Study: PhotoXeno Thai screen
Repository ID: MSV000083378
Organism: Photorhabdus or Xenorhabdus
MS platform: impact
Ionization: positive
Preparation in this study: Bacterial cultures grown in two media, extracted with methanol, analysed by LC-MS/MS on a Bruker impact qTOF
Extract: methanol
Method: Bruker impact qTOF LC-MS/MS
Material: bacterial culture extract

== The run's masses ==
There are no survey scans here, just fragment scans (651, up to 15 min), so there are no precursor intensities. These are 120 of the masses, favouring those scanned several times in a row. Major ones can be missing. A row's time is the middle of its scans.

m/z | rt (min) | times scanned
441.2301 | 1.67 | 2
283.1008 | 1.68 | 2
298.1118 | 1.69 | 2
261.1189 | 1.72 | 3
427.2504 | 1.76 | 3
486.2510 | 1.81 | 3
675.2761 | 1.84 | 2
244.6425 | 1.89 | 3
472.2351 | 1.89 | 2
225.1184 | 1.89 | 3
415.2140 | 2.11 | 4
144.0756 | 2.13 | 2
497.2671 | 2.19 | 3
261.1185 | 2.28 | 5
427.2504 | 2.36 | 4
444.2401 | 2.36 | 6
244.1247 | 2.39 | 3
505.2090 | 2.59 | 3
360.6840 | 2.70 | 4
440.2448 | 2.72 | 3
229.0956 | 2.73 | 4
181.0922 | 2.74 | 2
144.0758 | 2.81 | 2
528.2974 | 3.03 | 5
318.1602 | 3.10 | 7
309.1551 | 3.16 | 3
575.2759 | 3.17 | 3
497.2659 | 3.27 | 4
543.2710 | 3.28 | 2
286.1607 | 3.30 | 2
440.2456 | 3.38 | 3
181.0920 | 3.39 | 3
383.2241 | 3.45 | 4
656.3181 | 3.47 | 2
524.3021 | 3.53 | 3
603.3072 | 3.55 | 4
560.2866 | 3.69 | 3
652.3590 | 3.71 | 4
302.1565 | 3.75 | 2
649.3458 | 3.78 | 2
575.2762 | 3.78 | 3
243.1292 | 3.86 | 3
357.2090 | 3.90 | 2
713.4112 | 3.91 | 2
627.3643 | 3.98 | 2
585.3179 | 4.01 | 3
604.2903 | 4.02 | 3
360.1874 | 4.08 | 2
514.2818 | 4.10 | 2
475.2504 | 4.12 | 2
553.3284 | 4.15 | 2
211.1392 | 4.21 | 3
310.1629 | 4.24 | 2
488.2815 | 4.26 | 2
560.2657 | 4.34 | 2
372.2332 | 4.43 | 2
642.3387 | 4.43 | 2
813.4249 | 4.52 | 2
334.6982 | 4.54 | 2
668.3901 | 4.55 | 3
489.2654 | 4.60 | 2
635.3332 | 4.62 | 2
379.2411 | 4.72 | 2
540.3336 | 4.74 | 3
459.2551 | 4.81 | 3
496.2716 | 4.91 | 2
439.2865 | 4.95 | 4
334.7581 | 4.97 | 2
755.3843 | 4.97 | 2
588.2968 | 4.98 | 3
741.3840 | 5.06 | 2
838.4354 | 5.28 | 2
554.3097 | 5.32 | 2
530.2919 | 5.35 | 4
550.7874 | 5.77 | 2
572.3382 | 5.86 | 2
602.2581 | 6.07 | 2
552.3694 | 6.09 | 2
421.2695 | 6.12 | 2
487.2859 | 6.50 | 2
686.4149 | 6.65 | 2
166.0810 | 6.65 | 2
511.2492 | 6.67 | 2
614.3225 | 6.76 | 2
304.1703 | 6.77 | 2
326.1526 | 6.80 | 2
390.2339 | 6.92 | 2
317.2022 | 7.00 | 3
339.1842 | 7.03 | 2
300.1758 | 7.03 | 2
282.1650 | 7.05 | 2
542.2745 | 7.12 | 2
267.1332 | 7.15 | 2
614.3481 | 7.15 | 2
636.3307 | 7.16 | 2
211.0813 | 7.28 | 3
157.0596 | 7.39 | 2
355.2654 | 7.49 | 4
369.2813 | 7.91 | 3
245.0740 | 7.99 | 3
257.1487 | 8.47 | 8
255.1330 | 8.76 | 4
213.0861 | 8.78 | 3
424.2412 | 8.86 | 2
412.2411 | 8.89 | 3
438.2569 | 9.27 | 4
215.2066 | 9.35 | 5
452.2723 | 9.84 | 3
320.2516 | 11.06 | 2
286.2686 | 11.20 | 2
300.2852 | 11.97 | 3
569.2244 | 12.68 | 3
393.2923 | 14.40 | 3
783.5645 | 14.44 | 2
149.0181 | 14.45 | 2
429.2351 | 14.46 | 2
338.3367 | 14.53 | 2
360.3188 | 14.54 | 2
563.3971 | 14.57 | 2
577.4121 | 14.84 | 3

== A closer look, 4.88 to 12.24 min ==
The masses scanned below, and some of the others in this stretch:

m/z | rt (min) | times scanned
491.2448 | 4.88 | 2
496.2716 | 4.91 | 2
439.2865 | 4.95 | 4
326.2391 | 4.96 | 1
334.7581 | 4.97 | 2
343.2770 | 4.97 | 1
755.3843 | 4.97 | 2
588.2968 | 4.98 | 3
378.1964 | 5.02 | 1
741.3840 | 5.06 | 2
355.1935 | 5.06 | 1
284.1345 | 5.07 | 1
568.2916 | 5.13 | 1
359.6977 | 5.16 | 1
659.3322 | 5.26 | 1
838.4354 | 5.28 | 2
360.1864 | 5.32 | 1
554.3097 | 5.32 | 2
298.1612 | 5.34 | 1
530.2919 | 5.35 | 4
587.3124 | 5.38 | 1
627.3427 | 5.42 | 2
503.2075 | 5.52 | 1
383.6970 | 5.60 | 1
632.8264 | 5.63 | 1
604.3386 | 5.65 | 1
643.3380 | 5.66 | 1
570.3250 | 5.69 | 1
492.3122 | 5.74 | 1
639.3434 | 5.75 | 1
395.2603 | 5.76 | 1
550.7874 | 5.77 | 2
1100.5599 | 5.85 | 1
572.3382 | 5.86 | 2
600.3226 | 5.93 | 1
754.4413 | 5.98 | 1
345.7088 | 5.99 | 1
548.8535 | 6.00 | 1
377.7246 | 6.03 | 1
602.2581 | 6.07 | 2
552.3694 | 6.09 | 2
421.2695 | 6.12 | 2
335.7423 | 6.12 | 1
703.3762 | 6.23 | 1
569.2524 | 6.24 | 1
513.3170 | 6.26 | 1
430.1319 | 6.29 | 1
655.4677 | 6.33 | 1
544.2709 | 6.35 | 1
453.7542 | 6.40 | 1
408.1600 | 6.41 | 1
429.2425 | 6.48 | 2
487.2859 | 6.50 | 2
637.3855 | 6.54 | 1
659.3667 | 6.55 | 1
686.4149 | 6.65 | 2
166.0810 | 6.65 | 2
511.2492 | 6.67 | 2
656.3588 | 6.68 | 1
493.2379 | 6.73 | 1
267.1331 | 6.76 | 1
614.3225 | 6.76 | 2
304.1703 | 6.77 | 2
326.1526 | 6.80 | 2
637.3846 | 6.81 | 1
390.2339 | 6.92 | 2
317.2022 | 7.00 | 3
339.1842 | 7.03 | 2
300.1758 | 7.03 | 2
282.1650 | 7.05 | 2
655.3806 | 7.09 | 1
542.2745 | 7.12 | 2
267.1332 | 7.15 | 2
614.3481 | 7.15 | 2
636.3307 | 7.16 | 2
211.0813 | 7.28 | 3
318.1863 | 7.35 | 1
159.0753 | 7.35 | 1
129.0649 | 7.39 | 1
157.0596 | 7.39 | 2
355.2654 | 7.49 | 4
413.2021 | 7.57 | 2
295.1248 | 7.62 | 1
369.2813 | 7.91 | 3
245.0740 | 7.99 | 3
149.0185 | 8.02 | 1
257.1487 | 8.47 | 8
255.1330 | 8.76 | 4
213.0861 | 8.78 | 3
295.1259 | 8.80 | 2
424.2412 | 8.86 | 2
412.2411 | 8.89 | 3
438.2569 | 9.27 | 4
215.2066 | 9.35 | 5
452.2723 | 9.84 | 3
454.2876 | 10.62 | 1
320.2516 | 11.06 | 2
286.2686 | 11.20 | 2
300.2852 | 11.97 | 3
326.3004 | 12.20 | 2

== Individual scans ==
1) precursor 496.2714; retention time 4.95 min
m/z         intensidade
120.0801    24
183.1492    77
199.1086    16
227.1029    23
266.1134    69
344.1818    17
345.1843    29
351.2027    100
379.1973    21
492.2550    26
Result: C23H38N5O7+; most likely C23H37N5O7 as [M+H]+. No structure assigned. Confidence 0.90. Likely class: Polypeptides. A better scan would help confirm this.
Fragment ions: 183.1492 C10H19N2O+; 379.1973 C18H27N4O5+
Chance of each structure for C23H37N5O7 [M+H]+: 13% CCC(C)C(NC(=O)C1CCCN1C(=O)CNC(=O)C1CCC(=O)N1)C(=O)NC(C(=O)O)C(C)C (in silico); 3% CC(C)CC(NC(=O)C1CCCN1C(=O)CNC(=O)C1CCC(=O)N1)C(=O)NC(C(=O)O)C(C)C (in silico); 84% none of these

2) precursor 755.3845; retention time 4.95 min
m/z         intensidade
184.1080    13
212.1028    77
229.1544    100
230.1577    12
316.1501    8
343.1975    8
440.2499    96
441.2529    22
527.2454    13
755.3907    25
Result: C33H55N8O12+; most likely C33H54N8O12 as [M+H]+. No structure assigned. Confidence 0.96.
Fragment ions: 184.1080 C8H14N3O2+; 212.1028 C9H14N3O3+; 229.1544 C11H21N2O3+; 755.3907 precursor

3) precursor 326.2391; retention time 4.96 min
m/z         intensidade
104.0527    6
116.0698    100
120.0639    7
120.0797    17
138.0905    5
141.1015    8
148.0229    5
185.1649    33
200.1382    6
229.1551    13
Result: Small ions: 120.0639 C4H10NO3+, 116.0698 C5H10NO2+.

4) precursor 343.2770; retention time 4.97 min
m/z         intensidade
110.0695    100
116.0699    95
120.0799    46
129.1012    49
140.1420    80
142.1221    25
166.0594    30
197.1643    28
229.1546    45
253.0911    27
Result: Tentative composition C16H35N6O2+. A better scan would help confirm this. Confidence 0.72.
Fragment ions: 110.0695 C5H8N3+; 116.0699 C5H10NO2+; 129.1012 C6H13N2O+; 140.1420 C9H18N+; 142.1221 C8H16NO+; 166.0594 C7H8N3O2+; 197.1643 C11H21N2O+

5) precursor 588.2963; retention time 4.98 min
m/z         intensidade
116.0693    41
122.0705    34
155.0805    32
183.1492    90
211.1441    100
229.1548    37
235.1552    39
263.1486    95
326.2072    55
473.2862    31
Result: C29H42N5O8+; most likely C29H41N5O8 as [M+H]+. No structure assigned. A better scan would help confirm this. Confidence 0.92.
Fragment ions: 116.0693 C5H10NO2+; 122.0705 C6H8N3+; 155.0805 C7H11N2O2+; 183.1492 C10H19N2O+; 211.1441 C11H19N2O2+
Chance of each structure for C29H41N5O8 [M+H]+: 44% CC(C)C(NC(=O)C1CCCN1)C(=O)NC(CCC(=O)O)C(=O)N1CCCC1C(=O)NC(Cc1ccccc1)C(=O)O; 56% none of these

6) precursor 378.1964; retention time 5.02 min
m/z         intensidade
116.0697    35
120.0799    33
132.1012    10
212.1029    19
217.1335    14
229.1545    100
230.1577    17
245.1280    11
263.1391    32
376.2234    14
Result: Tentative composition C19H28N3O5+. A better scan would help confirm this. Confidence 0.75.
Fragment ions: 116.0697 C5H10NO2+; 132.1012 C6H14NO2+; 212.1029 C9H14N3O3+; 217.1335 C13H17N2O+; 229.1545 C11H21N2O3+; 245.1280 C14H17N2O2+; 263.1391 C14H19N2O3+

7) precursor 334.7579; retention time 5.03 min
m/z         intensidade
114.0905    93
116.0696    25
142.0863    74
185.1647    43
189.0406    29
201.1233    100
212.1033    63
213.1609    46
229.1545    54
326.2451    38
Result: Small ions: 116.0696 C5H10NO2+.

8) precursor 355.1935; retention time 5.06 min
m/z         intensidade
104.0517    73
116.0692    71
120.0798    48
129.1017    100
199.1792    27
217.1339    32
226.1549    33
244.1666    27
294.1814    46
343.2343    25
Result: Small ions: 116.0692 C5H10NO2+.

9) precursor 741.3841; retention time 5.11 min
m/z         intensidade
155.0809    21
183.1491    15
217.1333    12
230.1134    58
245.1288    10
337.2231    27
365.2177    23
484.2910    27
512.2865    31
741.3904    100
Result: C36H53N8O9+; most likely C36H52N8O9 as [M+H]+. No structure assigned. Confidence 0.99.
Fragment ions: 155.0809 C7H11N2O2+; 183.1491 C10H19N2O+; 217.1333 C13H17N2O+; 741.3904 precursor
Chance of each structure for C36H52N8O9 [M+H]+: 48% CCC(C)C(NC(=O)C1CCCN1C(=O)CNC(=O)C1CCCN1C(=O)C(N)Cc1ccccc1)C(=O)N1CCCC1C(=O)NC(CC(N)=O)C(=O)O; 52% none of these

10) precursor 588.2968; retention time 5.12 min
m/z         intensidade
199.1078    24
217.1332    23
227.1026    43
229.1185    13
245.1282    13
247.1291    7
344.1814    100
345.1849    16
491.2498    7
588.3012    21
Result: C29H42N5O8+; most likely C29H41N5O8 as [M+H]+. No structure assigned. Confidence 0.99. Likely class: Polypeptides.
Fragment ions: 199.1078 C9H15N2O3+; 217.1332 C13H17N2O+; 491.2498 C24H35N4O7+; 588.3012 precursor
Chance of each structure for C29H41N5O8 [M+H]+: 18% CC(C)C(NC(=O)C(CCC(=O)O)NC(=O)C1CCCN1C(=O)C(Cc1ccccc1)NC(=O)C1CCCN1)C(=O)O (in silico); 3% CC(C)C(NC(=O)C(CCC(=O)O)NC(=O)C1CCCN1C(=O)C1CCCN1C(=O)C(N)Cc1ccccc1)C(=O)O (in silico); 79% none of these

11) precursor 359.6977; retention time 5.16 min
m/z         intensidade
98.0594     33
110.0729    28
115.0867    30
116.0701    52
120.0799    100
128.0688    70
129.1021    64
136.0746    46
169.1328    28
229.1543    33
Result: Small ions: 116.0701 C5H10NO2+, 115.0867 C5H11N2O+.

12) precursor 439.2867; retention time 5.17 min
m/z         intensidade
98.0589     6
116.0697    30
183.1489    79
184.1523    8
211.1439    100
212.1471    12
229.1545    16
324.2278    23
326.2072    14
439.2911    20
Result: C22H39N4O5+; most likely C22H38N4O5 as [M+H]+. No structure assigned. Confidence 0.97. Likely class: Polypeptides.
Fragment ions: 98.0589 C5H8NO+; 116.0697 C5H10NO2+; 183.1489 C10H19N2O+; 211.1439 C11H19N2O2+; 229.1545 C11H21N2O3+; 324.2278 C17H30N3O3+; 439.2911 precursor
Chance of each structure for C22H38N4O5 [M+H]+: 7% CC(C)CC(N)C(=O)N1CCCC1C(=O)NC(CC(C)C)C(=O)N1CCCC1C(=O)O (in silico); 4% CCC(C)C(N)C(=O)N1CCCC1C(=O)NC(CC(C)C)C(=O)N1CCCC1C(=O)O (in silico); 3% CCC(C)C(NC(=O)C1CCCN1C(=O)C(N)CC(C)C)C(=O)N1CCCC1C(=O)O (in silico); 86% none of these

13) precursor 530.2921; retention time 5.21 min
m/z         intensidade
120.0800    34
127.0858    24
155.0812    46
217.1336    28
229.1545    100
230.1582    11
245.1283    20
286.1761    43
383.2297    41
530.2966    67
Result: C27H40N5O6+; most likely C27H39N5O6 as [M+H]+. No structure assigned. Confidence 1.00. Likely class: Polypeptides.
Fragment ions: 127.0858 C6H11N2O+; 155.0812 C7H11N2O2+; 217.1336 C13H17N2O+; 229.1545 C11H21N2O3+; 530.2966 precursor

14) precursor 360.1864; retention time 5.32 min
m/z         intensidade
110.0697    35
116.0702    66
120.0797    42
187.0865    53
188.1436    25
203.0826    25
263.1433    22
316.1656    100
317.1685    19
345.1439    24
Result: Reads as metal adduct ion. Confidence 0.51.

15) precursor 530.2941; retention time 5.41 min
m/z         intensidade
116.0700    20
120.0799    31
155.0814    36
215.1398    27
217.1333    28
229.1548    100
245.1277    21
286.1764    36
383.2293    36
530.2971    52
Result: C27H40N5O6+; most likely C27H39N5O6 as [M+H]+. No structure assigned. Confidence 0.97. Likely class: Polypeptides.
Fragment ions: 116.0700 C5H10NO2+; 155.0814 C7H11N2O2+; 217.1333 C13H17N2O+; 245.1277 C14H17N2O2+; 530.2971 precursor

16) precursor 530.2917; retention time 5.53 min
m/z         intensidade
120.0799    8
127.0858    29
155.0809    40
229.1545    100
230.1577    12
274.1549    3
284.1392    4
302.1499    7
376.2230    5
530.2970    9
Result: C27H40N5O6+; most likely C27H39N5O6 as [M+H]+. No structure assigned. Confidence 0.99. Likely class: Polypeptides.
Fragment ions: 127.0858 C6H11N2O+; 155.0809 C7H11N2O2+; 229.1545 C11H21N2O3+; 302.1499 C16H20N3O3+; 530.2970 precursor
Chance of each structure for C27H39N5O6 [M+H]+: 49% CCC(C)C(NC(=O)C1CCCN1C(=O)C(Cc1ccccc1)NC(=O)C1CCCN1C(=O)CN)C(=O)O; 21% CC(C)CC(NC(=O)C1CCCN1C(=O)C(Cc1ccccc1)NC(=O)C1CCCN1C(=O)CN)C(=O)O; 30% none of these

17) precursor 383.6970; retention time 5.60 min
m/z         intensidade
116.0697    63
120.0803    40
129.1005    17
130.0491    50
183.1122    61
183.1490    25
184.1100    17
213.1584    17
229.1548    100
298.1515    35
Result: Small ions: 116.0697 C5H10NO2+.

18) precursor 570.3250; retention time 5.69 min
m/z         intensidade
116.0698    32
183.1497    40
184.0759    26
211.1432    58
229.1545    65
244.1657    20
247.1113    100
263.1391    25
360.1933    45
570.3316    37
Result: Small ions: 116.0698 C5H10NO2+.

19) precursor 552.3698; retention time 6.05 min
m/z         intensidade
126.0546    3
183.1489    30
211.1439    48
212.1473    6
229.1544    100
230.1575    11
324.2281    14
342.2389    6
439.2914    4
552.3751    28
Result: C28H50N5O6+; most likely C28H49N5O6 as [M+H]+. No structure assigned. Confidence 0.97. Likely class: Carboxylic acids and derivatives.
Fragment ions: 183.1489 C10H19N2O+; 211.1439 C11H19N2O2+; 229.1544 C11H21N2O3+; 324.2281 C17H30N3O3+; 552.3751 precursor
Chance of each structure for C28H49N5O6 [M+H]+: 33% CC(C)CC(N)C(=O)N1CCCC1C(=O)NC(CC(C)C)C(=O)N1CCCC1C(=O)NC(CC(C)C)C(=O)O; 10% CCC(C)C(N)C(=O)N1CCCC1C(=O)NC(C(=O)N1CCCC1C(=O)NC(C(=O)O)C(C)CC)C(C)CC (in silico); 57% none of these

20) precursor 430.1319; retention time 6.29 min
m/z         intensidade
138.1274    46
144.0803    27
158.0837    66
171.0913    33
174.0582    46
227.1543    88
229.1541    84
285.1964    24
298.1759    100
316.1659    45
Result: Small ions: 138.1274 C9H16N+. Tentative formulas, best first: C22H25ClN3O2S+, score 0.18.

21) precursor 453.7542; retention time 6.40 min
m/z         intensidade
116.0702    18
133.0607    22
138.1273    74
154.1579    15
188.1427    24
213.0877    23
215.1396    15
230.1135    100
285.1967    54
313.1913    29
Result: Small ions: 154.1579 C10H20N+, 116.0702 C5H10NO2+.

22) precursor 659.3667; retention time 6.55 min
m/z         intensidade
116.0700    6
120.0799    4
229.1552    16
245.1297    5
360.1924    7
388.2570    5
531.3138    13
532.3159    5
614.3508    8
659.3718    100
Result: Precursor loses CH3NO to 614.3508. Small ions: 116.0700 C5H10NO2+. Tentative formulas, best first: C32H55N2O12+, score 0.11.

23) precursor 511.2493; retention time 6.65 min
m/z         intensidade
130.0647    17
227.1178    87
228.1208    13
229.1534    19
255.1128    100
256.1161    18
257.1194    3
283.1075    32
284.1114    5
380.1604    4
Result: C27H35N4O6+; most likely C27H34N4O6 as [M+H]+. No structure assigned. Confidence 0.96.
Fragment ions: 130.0647 C9H8N+; 227.1178 C14H15N2O+; 229.1534 C11H21N2O3+; 283.1075 C16H15N2O3+

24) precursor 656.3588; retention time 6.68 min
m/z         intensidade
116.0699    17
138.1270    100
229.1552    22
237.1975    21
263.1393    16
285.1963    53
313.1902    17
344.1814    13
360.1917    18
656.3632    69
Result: Small ions: 116.0699 C5H10NO2+.

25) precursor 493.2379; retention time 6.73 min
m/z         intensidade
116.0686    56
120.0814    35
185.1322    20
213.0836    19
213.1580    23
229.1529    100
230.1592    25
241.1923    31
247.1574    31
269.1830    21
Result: Small ions: 116.0686 C5H10NO2+.

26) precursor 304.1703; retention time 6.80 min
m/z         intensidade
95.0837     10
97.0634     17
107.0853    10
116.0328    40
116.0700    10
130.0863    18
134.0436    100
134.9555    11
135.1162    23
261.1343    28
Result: C14H26NO6+; most likely C14H25NO6 as [M+H]+. No structure assigned. Confidence 0.92. Likely class: Carboxylic acids and derivatives.
Fragment ions: 95.0837 C7H11+; 97.0634 C6H9O+; 107.0853 C8H11+; 116.0328 C4H6NO3+; 116.0700 C5H10NO2+; 130.0863 C6H12NO2+; 134.0436 C4H8NO4+; 135.1162 C10H15+; 261.1343 C12H21O6+
Chance of each structure for C14H25NO6 [M+H]+: 15% 3-hydroxydecanoyl aspartic acid, CCCCCCCC(O)CC(=O)NC(CC(=O)O)C(=O)O (in silico); 85% none of these

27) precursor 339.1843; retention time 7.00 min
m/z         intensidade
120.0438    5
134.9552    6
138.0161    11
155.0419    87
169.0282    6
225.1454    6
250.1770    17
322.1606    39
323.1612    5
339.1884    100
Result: C15H28N2NaO5+; most likely C15H28N2O5 as [M+Na]+. No structure assigned. Confidence 0.94. Likely class: Carboxylic acids and derivatives.
Fragment ions: 120.0438 C7H6NO+; 155.0419 C4H8N2NaO3+; 322.1606 C15H25NNaO5+; 339.1884 precursor
Chance of each structure for C15H28N2O5 [M+Na]+: 19% 3-hydroxyundecanoyl asparagine, CCCCCCCCC(O)CC(=O)NC(CC(N)=O)C(=O)O (in silico); 81% none of these

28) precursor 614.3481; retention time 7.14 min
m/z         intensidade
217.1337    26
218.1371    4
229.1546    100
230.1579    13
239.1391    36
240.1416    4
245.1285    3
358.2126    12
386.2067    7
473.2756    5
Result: C32H48N5O7+; most likely C32H47N5O7 as [M+H]+. No structure assigned. Confidence 0.97.
Fragment ions: 217.1337 C13H17N2O+; 229.1546 C11H21N2O3+; 386.2067 C21H28N3O4+

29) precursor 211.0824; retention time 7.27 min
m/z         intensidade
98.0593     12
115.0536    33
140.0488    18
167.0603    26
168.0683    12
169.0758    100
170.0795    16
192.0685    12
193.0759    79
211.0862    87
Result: [M+H]+ of C13H10N2O: 1-acetyl beta carboline, CC(=O)c1nccc2c1[nH]c1ccccc12. Confidence 0.93. Likely class: Harmala alkaloids.
Fragment ions: 115.0536 C9H7+; 140.0488 C10H6N+; 167.0603 C11H7N2+; 169.0758 C11H9N2+; 193.0759 C13H9N2+; 211.0862 precursor
Chance of each structure for C13H10N2O [M+H]+: 93% 1-acetyl beta carboline, CC(=O)c1nccc2c1[nH]c1ccccc12; 7% none of these

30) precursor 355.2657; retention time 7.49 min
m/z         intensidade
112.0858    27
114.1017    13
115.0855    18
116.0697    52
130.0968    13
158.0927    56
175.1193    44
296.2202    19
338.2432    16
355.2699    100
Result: C18H35N4O3+; most likely C18H34N4O3 as [M+H]+. No structure assigned. Confidence 0.98. Likely class: Carboxylic acids and derivatives.
Fragment ions: 112.0858 C5H10N3+; 114.1017 C5H12N3+; 115.0855 C5H11N2O+; 116.0697 C5H10NO2+; 130.0968 C5H12N3O+; 296.2202 C17H30NO3+; 338.2432 C18H32N3O3+; 355.2699 precursor

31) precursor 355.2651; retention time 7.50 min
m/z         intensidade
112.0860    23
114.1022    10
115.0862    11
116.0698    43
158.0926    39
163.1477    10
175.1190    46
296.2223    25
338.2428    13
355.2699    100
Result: C18H35N4O3+; most likely C18H34N4O3 as [M+H]+. No structure assigned. Confidence 0.98. Likely class: Carboxylic acids and derivatives.
Fragment ions: 112.0860 C5H10N3+; 114.1022 C5H12N3+; 115.0862 C5H11N2O+; 116.0698 C5H10NO2+; 158.0926 C6H12N3O2+; 163.1477 C12H19+; 175.1190 C6H15N4O2+; 296.2223 C17H30NO3+; 338.2428 C18H32N3O3+; 355.2699 precursor

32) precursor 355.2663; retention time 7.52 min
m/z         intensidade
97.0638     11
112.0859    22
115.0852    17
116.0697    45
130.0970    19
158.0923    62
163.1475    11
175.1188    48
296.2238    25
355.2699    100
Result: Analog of FA 14:1 amide of arginine; mass difference -28.0313, -C2H4. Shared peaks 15, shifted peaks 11. Formula C18H34N4O3, [M+H]+. Suggests C2H4 fewer (chain two carbons shorter). Treat the relationship as a lead only.
Fragment ions: 112.0859 C5H10N3+; 115.0852 C5H11N2O+; 116.0697 C5H10NO2+; 130.0970 C5H12N3O+; 158.0923 C6H12N3O2+; 163.1475 C12H19+; 175.1188 C6H15N4O2+; 296.2238 C17H30NO3+; 355.2699 precursor

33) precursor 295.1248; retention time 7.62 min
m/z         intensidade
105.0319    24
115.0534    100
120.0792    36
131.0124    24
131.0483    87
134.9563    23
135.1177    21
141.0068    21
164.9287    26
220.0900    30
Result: Small ions: 135.1177 C10H15+.

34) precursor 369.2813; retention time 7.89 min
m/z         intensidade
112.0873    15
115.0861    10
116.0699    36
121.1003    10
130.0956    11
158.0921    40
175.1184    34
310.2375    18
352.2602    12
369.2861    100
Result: C19H37N4O3+; most likely C19H36N4O3 as [M+H]+. No structure assigned. Confidence 0.97. Likely class: Carboxylic acids and derivatives.
Fragment ions: 112.0873 C5H10N3+; 115.0861 C5H11N2O+; 116.0699 C5H10NO2+; 121.1003 C9H13+; 130.0956 C5H12N3O+; 158.0921 C6H12N3O2+; 175.1184 C6H15N4O2+; 310.2375 C18H32NO3+; 352.2602 C19H34N3O3+; 369.2861 precursor

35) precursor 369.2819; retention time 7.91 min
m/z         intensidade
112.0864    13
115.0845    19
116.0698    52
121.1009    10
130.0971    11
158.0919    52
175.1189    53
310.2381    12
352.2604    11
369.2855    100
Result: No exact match. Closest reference: FA 14:1 amide of arginine ([M+H]+ 383.3017), shifted by -14.0157 (-CH2). (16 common, 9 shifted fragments) Formula C19H36N4O3, [M+H]+. Probably one CH2 fewer (demethylated form or lower homolog); the site is not known. Treat the relationship as a lead only.
Fragment ions: 112.0864 C5H10N3+; 115.0845 C5H11N2O+; 116.0698 C5H10NO2+; 121.1009 C9H13+; 130.0971 C5H12N3O+; 158.0919 C6H12N3O2+; 175.1189 C6H15N4O2+; 310.2381 C18H32NO3+; 352.2604 C19H34N3O3+; 369.2855 precursor

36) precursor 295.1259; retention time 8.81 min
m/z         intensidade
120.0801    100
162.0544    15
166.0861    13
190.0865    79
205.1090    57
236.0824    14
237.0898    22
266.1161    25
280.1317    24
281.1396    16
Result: C14H19N2O5+; most likely C14H18N2O5 as [M+H]+. No structure assigned. Confidence 0.96. Likely class: Carboxylic acids and derivatives.
Fragment ions: 162.0544 C9H8NO2+; 166.0861 C9H12NO2+; 190.0865 C11H12NO2+

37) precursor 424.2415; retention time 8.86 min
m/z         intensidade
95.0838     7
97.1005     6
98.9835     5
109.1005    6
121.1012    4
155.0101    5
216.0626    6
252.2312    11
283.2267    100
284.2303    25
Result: lysophosphatidylethanolamine; LPE 14:1; C19H38NO7P; [M+H]+.
Fragment ions: 95.0838 C7H11+; 97.1005 C7H13+; 98.9835 H4O4P+; 109.1005 C8H13+; 121.1012 C9H13+; 252.2312 C16H30NO+; 283.2267 C17H31O3+

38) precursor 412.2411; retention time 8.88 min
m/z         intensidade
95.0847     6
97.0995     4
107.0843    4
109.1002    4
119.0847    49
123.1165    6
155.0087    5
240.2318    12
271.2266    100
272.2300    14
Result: [M+H]+ of LPE 13:0, C18H38NO7P (rule-based lipid annotation). The spectrum gives chain length, not branching or attachment site.
Fragment ions: 95.0847 C7H11+; 119.0847 C9H11+; 123.1165 C9H15+; 155.0087 C3H8O5P+; 240.2318 C15H30NO+; 271.2266 C16H31O3+

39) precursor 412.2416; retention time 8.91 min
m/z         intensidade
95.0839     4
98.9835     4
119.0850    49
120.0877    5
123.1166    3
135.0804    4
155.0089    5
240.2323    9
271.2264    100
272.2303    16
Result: [M+H]+ of LPE 13:0, C18H38NO7P (rule-based lipid annotation).
Fragment ions: 98.9835 H4O4P+; 119.0850 C9H11+; 155.0089 C3H8O5P+; 240.2323 C15H30NO+; 271.2264 C16H31O3+

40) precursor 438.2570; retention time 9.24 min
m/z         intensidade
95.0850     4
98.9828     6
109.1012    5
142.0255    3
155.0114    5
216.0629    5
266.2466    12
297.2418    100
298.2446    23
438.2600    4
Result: lysophosphatidylethanolamine; LPE 15:1; C20H40NO7P; [M+H]+. Double-bond position and branching are not determined.
Fragment ions: 95.0850 C7H11+; 98.9828 H4O4P+; 109.1012 C8H13+; 266.2466 C17H32NO+; 297.2418 C18H33O3+; 438.2600 precursor

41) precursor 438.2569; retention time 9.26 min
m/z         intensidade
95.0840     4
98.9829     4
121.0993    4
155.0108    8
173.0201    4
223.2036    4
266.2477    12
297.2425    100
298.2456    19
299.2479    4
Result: lysophosphatidylethanolamine; LPE 15:1; C20H40NO7P; [M+H]+.
Fragment ions: 98.9829 H4O4P+; 121.0993 C9H13+; 223.2036 C15H27O+; 266.2477 C17H32NO+; 297.2425 C18H33O3+

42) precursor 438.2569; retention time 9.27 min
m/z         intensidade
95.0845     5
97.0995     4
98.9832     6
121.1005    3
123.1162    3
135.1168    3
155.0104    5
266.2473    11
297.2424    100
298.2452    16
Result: lysophosphatidylethanolamine; LPE 15:1; C20H40NO7P; [M+H]+.
Fragment ions: 95.0845 C7H11+; 97.0995 C7H13+; 98.9832 H4O4P+; 266.2473 C17H32NO+; 297.2424 C18H33O3+

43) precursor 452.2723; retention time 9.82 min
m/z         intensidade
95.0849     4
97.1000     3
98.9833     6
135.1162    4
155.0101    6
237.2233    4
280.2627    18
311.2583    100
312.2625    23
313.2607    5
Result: Fragments are those of a lysophosphatidylethanolamine. Mass fits LPE 16:1, C21H42NO7P, as [M+H]+. Double-bond position and branching are not determined.
Fragment ions: 98.9833 H4O4P+; 280.2627 C18H34NO+; 311.2583 C19H35O3+

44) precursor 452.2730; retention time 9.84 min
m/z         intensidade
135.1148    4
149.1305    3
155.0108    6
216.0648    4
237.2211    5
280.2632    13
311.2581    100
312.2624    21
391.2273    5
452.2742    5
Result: Level 3: LPE 16:1 | C21H42NO7P | [M+H]+. Double-bond position and branching are not determined.
Fragment ions: 135.1148 C10H15+; 237.2211 C16H29O+; 280.2632 C18H34NO+; 311.2581 C19H35O3+; 452.2742 precursor

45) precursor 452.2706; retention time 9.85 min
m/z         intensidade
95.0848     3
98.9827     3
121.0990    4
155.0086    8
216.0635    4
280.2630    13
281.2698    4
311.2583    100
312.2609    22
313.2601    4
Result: A weak lead: LPE 16:1, C21H42NO7P, [M+H]+. Confidence 0.55.
Fragment ions: 155.0086 C3H8O5P+; 280.2630 C18H34NO+; 311.2583 C19H35O3+

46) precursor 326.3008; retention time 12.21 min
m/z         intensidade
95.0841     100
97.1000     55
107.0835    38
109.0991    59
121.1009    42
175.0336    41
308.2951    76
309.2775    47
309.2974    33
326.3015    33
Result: The ion is C20H40NO2+. Confidence 0.99.
Fragment ions: 95.0841 C7H11+; 97.1000 C7H13+; 107.0835 C8H11+; 109.0991 C8H13+; 121.1009 C9H13+; 308.2951 C20H38NO+; 309.2775 C20H37O2+; 326.3015 precursor

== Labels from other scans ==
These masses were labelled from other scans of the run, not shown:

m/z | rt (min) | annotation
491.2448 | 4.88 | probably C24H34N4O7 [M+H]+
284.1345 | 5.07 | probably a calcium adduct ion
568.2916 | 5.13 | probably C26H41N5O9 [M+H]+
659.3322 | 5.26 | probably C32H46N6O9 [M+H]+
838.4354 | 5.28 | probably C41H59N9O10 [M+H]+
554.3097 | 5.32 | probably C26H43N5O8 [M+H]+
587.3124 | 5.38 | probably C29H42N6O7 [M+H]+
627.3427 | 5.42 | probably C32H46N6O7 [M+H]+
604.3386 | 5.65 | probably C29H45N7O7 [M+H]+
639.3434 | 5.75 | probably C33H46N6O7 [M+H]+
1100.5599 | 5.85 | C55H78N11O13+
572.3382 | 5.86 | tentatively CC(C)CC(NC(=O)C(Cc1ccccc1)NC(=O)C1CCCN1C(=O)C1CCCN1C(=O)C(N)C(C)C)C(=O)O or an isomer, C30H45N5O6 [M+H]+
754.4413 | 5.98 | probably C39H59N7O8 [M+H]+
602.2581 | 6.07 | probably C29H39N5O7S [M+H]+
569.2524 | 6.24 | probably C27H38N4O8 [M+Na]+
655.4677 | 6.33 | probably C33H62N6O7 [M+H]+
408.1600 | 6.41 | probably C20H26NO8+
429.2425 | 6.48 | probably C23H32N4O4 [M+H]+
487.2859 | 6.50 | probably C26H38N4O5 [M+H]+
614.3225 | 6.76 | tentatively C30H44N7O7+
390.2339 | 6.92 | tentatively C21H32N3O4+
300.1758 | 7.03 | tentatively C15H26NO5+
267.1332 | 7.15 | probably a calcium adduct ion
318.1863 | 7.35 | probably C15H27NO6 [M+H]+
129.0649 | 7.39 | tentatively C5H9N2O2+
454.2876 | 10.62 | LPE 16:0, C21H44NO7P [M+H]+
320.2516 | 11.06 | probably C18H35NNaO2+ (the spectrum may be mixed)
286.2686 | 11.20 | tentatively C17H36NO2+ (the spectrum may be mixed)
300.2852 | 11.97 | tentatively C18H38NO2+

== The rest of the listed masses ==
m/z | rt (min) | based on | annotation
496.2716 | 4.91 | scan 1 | probably C23H37N5O7 [M+H]+
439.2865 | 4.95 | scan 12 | probably C22H38N4O5 [M+H]+
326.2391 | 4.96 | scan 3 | unknown
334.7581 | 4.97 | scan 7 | unknown
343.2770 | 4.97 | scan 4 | tentatively C16H35N6O2+
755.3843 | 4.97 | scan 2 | probably C33H54N8O12 [M+H]+
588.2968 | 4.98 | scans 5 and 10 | probably C29H41N5O8 [M+H]+
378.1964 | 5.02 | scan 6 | tentatively C19H28N3O5+
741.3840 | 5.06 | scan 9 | probably C36H52N8O9 [M+H]+
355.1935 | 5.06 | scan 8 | unknown
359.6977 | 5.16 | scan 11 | unknown
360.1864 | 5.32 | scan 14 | probably a metal adduct ion
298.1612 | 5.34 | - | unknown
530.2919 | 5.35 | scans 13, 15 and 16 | probably C27H39N5O6 [M+H]+
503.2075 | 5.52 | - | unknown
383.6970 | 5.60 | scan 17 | unknown
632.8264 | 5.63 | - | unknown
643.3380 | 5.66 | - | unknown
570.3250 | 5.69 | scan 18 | unknown
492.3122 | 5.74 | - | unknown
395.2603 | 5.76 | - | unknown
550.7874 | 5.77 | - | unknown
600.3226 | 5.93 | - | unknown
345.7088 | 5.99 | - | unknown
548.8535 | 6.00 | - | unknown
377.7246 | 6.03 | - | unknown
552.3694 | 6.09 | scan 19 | probably C28H49N5O6 [M+H]+
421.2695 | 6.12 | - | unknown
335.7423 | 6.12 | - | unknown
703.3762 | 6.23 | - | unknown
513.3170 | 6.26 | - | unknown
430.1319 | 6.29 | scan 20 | unknown
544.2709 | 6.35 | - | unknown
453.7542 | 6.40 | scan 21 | unknown
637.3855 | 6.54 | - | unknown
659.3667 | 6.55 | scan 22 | unknown
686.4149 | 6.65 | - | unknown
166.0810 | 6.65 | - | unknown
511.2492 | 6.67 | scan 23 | probably C27H34N4O6 [M+H]+
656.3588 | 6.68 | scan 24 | unknown
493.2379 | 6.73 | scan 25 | unknown
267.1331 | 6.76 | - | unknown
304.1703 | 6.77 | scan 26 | probably C14H25NO6 [M+H]+
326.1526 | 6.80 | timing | probably [M+Na]+ of the molecule that gives 304.1703 (C14H25NO6)
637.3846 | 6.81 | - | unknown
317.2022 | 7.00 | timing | probably [M+H]+ of the molecule that gives 339.1842 (C15H28N2O5)
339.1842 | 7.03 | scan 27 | probably C15H28N2O5 [M+Na]+
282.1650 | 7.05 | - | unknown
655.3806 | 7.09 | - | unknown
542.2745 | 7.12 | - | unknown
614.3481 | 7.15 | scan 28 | probably C32H47N5O7 [M+H]+
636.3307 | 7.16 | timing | probably [M+Na]+ of the molecule that gives 614.3481 (C32H47N5O7)
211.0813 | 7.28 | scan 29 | 1-acetyl beta carboline, C13H10N2O [M+H]+
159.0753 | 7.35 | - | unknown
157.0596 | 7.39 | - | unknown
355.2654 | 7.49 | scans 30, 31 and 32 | probably C18H34N4O3 [M+H]+
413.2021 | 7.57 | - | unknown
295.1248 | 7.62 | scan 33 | unknown
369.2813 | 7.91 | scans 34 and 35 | probably C19H36N4O3 [M+H]+
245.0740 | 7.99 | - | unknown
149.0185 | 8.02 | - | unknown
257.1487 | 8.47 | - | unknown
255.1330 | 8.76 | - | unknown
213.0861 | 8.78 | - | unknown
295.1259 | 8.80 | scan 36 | probably C14H18N2O5 [M+H]+
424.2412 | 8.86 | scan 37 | LPE 14:1, C19H38NO7P [M+H]+
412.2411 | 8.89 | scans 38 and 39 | LPE 13:0, C18H38NO7P [M+H]+
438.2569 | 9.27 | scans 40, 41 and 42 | LPE 15:1, C20H40NO7P [M+H]+
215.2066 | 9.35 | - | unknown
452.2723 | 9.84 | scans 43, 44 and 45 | LPE 16:1, C21H42NO7P [M+H]+
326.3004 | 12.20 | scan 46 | C20H40NO2+

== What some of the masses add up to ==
- At 6.77 min, 2 masses probably come from one molecule, C14H25NO6: 304.1703 [M+H]+ and 326.1526 [M+Na]+.
- At 7.03 min, 2 masses probably come from one molecule, C15H28N2O5: 339.1842 [M+Na]+ and 317.2022 [M+H]+.
- At 7.15 min, 2 masses probably come from one molecule, C32H47N5O7: 614.3481 [M+H]+ and 636.3307 [M+Na]+.